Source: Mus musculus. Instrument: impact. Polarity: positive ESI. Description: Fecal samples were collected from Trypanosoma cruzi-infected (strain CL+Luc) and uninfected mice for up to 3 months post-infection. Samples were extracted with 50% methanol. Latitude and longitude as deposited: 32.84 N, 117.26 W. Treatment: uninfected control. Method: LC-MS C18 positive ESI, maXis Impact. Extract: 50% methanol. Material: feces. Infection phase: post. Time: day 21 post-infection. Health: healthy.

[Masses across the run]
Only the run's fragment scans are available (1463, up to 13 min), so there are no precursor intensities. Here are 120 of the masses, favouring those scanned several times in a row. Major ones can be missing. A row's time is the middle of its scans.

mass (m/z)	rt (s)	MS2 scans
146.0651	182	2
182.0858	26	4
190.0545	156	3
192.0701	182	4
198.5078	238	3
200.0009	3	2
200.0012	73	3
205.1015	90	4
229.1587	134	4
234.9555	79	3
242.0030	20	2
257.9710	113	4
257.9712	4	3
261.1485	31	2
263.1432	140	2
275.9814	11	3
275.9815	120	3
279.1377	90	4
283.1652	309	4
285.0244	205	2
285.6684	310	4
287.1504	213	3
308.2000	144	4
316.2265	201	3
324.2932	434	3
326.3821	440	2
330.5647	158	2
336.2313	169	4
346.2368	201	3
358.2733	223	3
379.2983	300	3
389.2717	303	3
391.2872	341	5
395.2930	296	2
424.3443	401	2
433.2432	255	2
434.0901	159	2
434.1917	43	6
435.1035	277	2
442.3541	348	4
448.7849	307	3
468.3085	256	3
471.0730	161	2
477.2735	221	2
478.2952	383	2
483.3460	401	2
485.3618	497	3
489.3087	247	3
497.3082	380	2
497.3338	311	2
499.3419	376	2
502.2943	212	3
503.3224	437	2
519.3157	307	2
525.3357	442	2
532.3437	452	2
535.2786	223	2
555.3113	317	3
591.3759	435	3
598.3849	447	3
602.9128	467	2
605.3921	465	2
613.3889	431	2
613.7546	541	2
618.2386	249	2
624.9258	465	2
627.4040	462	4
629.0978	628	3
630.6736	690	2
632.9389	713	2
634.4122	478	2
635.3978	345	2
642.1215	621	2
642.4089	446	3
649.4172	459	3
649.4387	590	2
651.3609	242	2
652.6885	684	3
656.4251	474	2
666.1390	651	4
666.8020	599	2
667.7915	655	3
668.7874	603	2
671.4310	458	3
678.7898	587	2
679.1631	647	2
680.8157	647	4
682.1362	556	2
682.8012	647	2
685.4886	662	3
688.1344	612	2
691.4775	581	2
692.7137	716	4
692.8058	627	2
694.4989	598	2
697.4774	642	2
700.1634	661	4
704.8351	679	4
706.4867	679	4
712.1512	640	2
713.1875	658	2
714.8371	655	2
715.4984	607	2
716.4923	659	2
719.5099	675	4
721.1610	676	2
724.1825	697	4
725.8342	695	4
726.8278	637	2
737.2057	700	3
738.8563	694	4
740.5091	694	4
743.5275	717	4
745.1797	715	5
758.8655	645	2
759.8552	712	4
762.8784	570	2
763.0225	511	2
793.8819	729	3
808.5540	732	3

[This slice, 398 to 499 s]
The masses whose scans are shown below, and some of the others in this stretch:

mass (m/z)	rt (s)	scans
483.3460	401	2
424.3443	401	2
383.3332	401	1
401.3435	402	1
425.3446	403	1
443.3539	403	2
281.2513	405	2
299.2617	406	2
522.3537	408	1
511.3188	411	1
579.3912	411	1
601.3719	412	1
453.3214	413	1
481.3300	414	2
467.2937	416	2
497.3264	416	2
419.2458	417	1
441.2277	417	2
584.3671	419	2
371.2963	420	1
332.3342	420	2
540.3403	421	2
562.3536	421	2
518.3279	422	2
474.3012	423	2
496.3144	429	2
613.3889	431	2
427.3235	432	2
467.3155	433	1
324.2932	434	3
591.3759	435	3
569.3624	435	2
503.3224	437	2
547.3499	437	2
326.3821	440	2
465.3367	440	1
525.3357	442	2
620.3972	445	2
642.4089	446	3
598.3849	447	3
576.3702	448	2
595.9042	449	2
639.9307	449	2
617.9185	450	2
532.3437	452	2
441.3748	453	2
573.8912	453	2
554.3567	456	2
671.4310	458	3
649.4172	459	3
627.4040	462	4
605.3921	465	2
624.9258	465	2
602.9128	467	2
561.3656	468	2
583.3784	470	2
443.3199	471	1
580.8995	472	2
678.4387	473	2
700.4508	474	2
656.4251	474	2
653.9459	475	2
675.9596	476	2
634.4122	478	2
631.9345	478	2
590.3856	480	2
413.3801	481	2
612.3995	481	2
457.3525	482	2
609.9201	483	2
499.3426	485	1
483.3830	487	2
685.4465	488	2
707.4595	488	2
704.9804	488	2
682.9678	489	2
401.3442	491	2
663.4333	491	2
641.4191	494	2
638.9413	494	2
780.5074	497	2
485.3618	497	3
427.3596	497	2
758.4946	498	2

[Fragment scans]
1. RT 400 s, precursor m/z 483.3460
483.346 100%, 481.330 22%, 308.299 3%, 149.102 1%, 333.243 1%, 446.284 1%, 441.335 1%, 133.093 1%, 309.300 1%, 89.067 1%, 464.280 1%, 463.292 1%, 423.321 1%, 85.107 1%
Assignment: Ranked ion formulas (unconfirmed): C26H47N2O6+ 0.19.

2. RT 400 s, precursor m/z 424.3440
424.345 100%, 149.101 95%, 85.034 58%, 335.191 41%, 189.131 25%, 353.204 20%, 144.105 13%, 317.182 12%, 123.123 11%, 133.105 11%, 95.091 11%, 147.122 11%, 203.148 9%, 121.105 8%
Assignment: Tentative composition C25H46NO4+. A better scan would help confirm this. Some main peaks are unassigned, so the spectrum may be mixed.

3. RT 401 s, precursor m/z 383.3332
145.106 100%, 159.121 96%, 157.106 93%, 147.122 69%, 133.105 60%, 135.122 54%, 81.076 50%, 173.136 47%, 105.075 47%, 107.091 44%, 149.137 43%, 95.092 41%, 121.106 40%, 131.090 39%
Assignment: Composition C27H43O+; not identified further. Some main peaks are unassigned, so the spectrum may be mixed.

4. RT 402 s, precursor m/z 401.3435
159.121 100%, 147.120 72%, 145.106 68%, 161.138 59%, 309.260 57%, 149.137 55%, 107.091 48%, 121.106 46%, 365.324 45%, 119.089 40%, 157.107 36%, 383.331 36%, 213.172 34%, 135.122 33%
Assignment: Composition C27H45O2+; not identified further. Some main peaks are unassigned, so the spectrum may be mixed.

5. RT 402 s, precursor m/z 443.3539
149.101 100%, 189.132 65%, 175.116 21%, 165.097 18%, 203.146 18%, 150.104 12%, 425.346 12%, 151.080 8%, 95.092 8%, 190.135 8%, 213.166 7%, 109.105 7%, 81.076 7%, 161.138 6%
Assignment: Tentative composition C29H47O3+. A better scan would help confirm this. Some main peaks are unassigned, so the spectrum may be mixed.

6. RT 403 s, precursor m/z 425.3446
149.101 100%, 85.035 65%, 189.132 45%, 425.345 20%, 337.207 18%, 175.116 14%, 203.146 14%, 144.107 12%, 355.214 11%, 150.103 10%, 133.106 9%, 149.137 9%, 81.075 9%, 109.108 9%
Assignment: Tentative composition C29H45O2+. Some main peaks are unassigned, so the spectrum may be mixed.

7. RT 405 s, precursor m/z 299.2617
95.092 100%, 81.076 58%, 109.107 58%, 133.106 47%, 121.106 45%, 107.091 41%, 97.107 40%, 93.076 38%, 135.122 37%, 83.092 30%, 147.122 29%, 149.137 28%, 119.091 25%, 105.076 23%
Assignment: Composition C18H35O3+; not identified further. Another ion of the same compound would help confirm this. Some main peaks are unassigned, so the spectrum may be mixed.

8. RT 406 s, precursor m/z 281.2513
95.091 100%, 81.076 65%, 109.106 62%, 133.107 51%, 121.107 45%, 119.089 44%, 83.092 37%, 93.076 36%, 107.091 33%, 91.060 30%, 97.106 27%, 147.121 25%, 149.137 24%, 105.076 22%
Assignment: Composition C18H33O2+; not identified further. Some main peaks are unassigned, so the spectrum may be mixed.

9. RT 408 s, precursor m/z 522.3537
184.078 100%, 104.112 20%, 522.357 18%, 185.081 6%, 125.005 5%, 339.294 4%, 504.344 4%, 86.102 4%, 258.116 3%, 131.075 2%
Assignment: [M+H]+ of LPC 18:1, C26H52NO7P; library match, given at the level the spectrum supports. Double-bond position and branching are not determined.
Peak formulas, by exact mass: 184.078 C12H10NO+ | 522.357 precursor

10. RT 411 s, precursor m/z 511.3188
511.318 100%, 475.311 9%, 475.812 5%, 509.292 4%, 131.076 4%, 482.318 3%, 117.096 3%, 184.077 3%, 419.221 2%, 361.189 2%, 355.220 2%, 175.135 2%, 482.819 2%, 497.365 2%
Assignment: Composition C26H49NaO6P+; not identified further. Another ion of the same compound would help confirm this.

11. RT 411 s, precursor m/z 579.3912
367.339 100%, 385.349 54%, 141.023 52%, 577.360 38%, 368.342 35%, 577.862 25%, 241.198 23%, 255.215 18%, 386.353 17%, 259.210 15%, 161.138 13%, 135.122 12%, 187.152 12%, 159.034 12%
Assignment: Composition C33H55O8+; not identified further.

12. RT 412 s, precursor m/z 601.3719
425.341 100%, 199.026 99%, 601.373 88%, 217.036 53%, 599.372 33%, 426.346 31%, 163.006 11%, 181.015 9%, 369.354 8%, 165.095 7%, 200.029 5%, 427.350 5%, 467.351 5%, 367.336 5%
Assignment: Composition C33H54NaO8+; not identified further. (p = 0.97). Class: Steroids and steroid derivatives. Another ion of the same compound would help confirm this.
Peak formulas, by exact mass: 181.015 C8H5O5+ | 199.026 C8H7O6+ | 217.036 C8H9O7+ | 425.341 C27H46NaO2+ | 601.373 precursor

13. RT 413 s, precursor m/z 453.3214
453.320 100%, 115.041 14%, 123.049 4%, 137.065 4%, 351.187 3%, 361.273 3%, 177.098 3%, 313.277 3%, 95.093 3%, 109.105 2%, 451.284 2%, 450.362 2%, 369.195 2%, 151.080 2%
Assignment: Tentative composition C24H46NaO6+. A better scan would help confirm this.

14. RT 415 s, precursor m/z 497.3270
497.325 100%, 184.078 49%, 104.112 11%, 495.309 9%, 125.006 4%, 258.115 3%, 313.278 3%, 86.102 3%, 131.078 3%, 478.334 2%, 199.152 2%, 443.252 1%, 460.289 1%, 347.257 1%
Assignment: Tentative composition C29H46NaO5+. A better scan would help confirm this.

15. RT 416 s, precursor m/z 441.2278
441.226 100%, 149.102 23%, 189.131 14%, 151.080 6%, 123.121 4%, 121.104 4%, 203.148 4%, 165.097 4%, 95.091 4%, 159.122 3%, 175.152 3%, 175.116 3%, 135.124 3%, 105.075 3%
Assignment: Composition C24H34NaO6+; not identified further. A better scan would help confirm this.

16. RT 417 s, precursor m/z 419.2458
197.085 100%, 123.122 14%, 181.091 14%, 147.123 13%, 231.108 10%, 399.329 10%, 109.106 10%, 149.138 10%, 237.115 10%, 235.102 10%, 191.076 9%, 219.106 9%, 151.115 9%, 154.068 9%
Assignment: Tentative composition C24H35O6+. A better scan would help confirm this. Some main peaks are unassigned, so the spectrum may be mixed.

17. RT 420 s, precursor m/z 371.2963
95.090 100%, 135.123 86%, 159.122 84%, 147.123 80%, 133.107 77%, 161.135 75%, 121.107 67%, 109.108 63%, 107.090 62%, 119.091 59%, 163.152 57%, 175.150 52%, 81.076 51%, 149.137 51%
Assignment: Composition C25H39O2+; not identified further. Some main peaks are unassigned, so the spectrum may be mixed.

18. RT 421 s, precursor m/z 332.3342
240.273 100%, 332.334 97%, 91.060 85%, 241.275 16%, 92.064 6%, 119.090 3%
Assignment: Tentative composition C23H42N+. A better scan would help confirm this. Some main peaks are unassigned, so the spectrum may be mixed.

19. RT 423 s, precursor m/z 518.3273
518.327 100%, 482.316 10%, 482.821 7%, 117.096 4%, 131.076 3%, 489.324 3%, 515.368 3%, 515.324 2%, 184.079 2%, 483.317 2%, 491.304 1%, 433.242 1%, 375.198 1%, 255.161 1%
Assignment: Tentative composition C26H49NO7P+. A better scan would help confirm this.

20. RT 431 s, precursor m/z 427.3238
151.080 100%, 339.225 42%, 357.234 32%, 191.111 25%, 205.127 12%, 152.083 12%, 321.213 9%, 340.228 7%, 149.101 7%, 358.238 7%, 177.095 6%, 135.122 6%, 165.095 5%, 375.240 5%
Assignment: Likely formula C28H42O3 ([M+H]+, ion C28H43O3+). Some main peaks are unassigned, so the spectrum may be mixed.

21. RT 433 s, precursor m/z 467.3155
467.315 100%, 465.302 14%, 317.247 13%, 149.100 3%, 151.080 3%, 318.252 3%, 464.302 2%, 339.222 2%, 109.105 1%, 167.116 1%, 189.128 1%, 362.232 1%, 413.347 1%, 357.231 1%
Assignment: Tentative composition C28H44NaO4+. A better scan would help confirm this.

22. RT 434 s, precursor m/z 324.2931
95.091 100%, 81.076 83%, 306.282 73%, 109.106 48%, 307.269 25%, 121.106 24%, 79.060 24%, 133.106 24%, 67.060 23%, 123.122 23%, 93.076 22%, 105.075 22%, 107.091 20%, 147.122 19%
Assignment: Composition C20H38NO2+; not identified further. A better scan would help confirm this. Some main peaks are unassigned, so the spectrum may be mixed.

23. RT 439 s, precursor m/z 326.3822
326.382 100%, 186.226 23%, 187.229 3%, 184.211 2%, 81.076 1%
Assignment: Composition C22H48N+; not identified further. A better scan would help confirm this.

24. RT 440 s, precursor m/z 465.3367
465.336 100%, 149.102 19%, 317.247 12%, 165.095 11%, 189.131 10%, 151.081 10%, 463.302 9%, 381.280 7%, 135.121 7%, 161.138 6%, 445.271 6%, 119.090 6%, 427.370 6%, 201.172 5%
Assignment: Tentative composition C29H46NaO3+. Another ion of the same compound would help confirm this.

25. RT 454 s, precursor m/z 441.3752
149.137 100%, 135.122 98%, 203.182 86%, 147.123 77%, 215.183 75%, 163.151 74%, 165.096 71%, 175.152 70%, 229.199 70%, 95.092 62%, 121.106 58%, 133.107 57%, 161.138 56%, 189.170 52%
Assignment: Composition C30H49O2+; not identified further. Some main peaks are unassigned, so the spectrum may be mixed.

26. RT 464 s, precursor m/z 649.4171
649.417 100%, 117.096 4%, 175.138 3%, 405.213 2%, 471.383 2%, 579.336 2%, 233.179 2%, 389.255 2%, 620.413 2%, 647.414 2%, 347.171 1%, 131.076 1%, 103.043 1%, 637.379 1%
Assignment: Unassigned.

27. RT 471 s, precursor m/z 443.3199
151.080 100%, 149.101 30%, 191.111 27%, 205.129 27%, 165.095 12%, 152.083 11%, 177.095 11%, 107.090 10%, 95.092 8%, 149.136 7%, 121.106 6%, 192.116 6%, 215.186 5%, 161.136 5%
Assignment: Tentative composition C28H43O4+. A better scan would help confirm this. Some main peaks are unassigned, so the spectrum may be mixed.

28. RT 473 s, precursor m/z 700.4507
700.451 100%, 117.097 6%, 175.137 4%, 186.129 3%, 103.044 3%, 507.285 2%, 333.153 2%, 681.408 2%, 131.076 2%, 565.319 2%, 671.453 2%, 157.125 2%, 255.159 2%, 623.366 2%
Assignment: No confident match or formula.

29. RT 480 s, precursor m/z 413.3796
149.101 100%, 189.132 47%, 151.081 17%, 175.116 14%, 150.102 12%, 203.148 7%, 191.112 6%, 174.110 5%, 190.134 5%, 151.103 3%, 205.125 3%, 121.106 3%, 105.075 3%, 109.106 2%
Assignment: Composition C29H49O+; not identified further. A better scan would help confirm this. Some main peaks are unassigned, so the spectrum may be mixed.

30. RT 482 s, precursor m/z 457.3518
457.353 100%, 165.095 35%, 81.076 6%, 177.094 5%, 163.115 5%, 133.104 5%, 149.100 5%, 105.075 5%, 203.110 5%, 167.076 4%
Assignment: Tentative composition C26H49O6+. A better scan would help confirm this.

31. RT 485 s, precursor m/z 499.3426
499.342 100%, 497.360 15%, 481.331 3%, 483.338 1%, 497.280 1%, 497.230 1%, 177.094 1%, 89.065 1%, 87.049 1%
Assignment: Tentative composition C29H48NaO5+.

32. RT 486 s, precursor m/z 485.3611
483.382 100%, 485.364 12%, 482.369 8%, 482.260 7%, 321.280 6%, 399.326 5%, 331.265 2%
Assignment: Tentative composition C29H50NaO4+. Another ion of the same compound would help confirm this. Some main peaks are unassigned, so the spectrum may be mixed.

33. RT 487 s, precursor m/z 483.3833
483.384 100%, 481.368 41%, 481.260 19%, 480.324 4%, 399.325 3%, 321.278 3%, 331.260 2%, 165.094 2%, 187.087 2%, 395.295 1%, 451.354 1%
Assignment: Tentative composition C30H52NaO3+. A better scan would help confirm this.

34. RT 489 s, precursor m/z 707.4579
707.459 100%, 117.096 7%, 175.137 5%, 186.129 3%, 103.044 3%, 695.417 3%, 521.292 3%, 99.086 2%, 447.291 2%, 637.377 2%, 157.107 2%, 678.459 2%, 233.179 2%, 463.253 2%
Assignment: Tentative composition C34H68NaO13+. A better scan would help confirm this.

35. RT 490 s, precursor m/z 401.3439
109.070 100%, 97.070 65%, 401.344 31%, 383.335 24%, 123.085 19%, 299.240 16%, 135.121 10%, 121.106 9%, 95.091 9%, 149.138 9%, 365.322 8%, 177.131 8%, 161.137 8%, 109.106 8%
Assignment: Likely formula C27H44O2 ([M+H]+, ion C27H45O2+). Some main peaks are unassigned, so the spectrum may be mixed.

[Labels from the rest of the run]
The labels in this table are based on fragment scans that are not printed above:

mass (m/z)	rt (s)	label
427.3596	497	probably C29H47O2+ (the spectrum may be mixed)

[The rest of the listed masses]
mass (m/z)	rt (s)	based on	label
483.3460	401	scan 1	unknown
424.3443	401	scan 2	tentatively C25H46NO4+ (the spectrum may be mixed)
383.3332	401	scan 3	probably C27H43O+ (the spectrum may be mixed)
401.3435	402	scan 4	probably C27H45O2+ (the spectrum may be mixed)
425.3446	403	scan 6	tentatively C29H45O2+ (the spectrum may be mixed)
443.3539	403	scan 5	tentatively C29H47O3+ (the spectrum may be mixed)
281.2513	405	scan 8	probably C18H33O2+ (the spectrum may be mixed)
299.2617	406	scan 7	probably C18H35O3+ (the spectrum may be mixed)
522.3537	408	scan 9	putatively LPC 18:1, C26H52NO7P [M+H]+
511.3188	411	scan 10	probably C26H49NaO6P+
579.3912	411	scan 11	probably C33H55O8+
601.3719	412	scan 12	probably C33H54NaO8+
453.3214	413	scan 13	tentatively C24H46NaO6+
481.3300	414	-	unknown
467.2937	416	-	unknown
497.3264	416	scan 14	tentatively C29H46NaO5+
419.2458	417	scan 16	tentatively C24H35O6+ (the spectrum may be mixed)
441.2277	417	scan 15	probably C24H34NaO6+
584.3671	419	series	likely a PEG-type polymer or detergent, in a series with steps of C2H4O
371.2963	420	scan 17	probably C25H39O2+ (the spectrum may be mixed)
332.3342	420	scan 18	tentatively C23H42N+ (the spectrum may be mixed)
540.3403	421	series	likely a PEG-type polymer or detergent, in a series with steps of C2H4O
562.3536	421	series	likely a PEG-type polymer or detergent, in a series with steps of C2H4O
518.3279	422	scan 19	tentatively C26H49NO7P+, in a PEG-type series, so probably a contaminant
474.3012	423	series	likely a PEG-type polymer or detergent, in a series with steps of C2H4O
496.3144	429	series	likely a PEG-type polymer or detergent, in a series with steps of C2H4O
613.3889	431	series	likely a PEG-type polymer or detergent, in a series with steps of C2H4O
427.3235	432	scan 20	probably C28H42O3 [M+H]+ (the spectrum may be mixed)
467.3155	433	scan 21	tentatively C28H44NaO4+
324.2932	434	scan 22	probably C20H38NO2+ (the spectrum may be mixed)
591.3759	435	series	likely a PEG-type polymer or detergent, in a series with steps of C2H4O
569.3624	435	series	likely a PEG-type polymer or detergent, in a series with steps of C2H4O
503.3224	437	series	likely a PEG-type polymer or detergent, in a series with steps of C2H4O
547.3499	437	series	likely a PEG-type polymer or detergent, in a series with steps of C2H4O
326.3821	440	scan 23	probably C22H48N+
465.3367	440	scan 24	tentatively C29H46NaO3+
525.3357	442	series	likely a PEG-type polymer or detergent, in a series with steps of C2H4O
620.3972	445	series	likely a PEG-type polymer or detergent, in a series with steps of C2H4O
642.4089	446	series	likely a PEG-type polymer or detergent, in a series with steps of C2H4O
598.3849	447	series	likely a PEG-type polymer or detergent, in a series with steps of C2H4O
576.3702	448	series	likely a PEG-type polymer or detergent, in a series with steps of C2H4O
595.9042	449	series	likely a PEG-type polymer or detergent, in a series with steps of C2H4O
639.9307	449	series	likely a PEG-type polymer or detergent, in a series with steps of C2H4O
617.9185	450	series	likely a PEG-type polymer or detergent, in a series with steps of C2H4O
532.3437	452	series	likely a PEG-type polymer or detergent, in a series with steps of C2H4O
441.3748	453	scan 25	probably C30H49O2+ (the spectrum may be mixed)
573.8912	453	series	likely a PEG-type polymer or detergent, in a series with steps of C2H4O
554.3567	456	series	likely a PEG-type polymer or detergent, in a series with steps of C2H4O
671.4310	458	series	likely a PEG-type polymer or detergent, in a series with steps of C2H4O
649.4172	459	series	likely a PEG-type polymer or detergent, in a series with steps of C2H4O
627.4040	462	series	likely a PEG-type polymer or detergent, in a series with steps of C2H4O
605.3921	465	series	likely a PEG-type polymer or detergent, in a series with steps of C2H4O
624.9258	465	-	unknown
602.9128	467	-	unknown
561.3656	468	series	likely a PEG-type polymer or detergent, in a series with steps of C2H4O
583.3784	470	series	likely a PEG-type polymer or detergent, in a series with steps of C2H4O
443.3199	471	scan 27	tentatively C28H43O4+ (the spectrum may be mixed)
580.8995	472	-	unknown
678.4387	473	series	likely a PEG-type polymer or detergent, in a series with steps of C2H4O
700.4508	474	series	likely a PEG-type polymer or detergent, in a series with steps of C2H4O
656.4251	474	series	likely a PEG-type polymer or detergent, in a series with steps of C2H4O
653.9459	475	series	likely a PEG-type polymer or detergent, in a series with steps of C2H4O
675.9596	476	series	likely a PEG-type polymer or detergent, in a series with steps of C2H4O
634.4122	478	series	likely a PEG-type polymer or detergent, in a series with steps of C2H4O
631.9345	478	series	likely a PEG-type polymer or detergent, in a series with steps of C2H4O
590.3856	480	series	likely a PEG-type polymer or detergent, in a series with steps of C2H4O
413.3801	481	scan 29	probably C29H49O+ (the spectrum may be mixed)
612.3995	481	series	likely a PEG-type polymer or detergent, in a series with steps of C2H4O
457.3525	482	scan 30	tentatively C26H49O6+
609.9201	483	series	likely a PEG-type polymer or detergent, in a series with steps of C2H4O
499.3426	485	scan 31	tentatively C29H48NaO5+
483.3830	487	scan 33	tentatively C30H52NaO3+
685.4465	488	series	likely a PEG-type polymer or detergent, in a series with steps of C2H4O
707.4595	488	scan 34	tentatively C34H68NaO13+, in a PEG-type series, so probably a contaminant
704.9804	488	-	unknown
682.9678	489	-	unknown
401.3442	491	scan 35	probably C27H44O2 [M+H]+ (the spectrum may be mixed)
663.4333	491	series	likely a PEG-type polymer or detergent, in a series with steps of C2H4O
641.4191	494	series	likely a PEG-type polymer or detergent, in a series with steps of C2H4O
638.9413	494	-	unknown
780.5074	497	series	likely a PEG-type polymer or detergent, in a series with steps of C2H4O
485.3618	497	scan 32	tentatively C29H50NaO4+ (the spectrum may be mixed)
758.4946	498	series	likely a PEG-type polymer or detergent, in a series with steps of C2H4O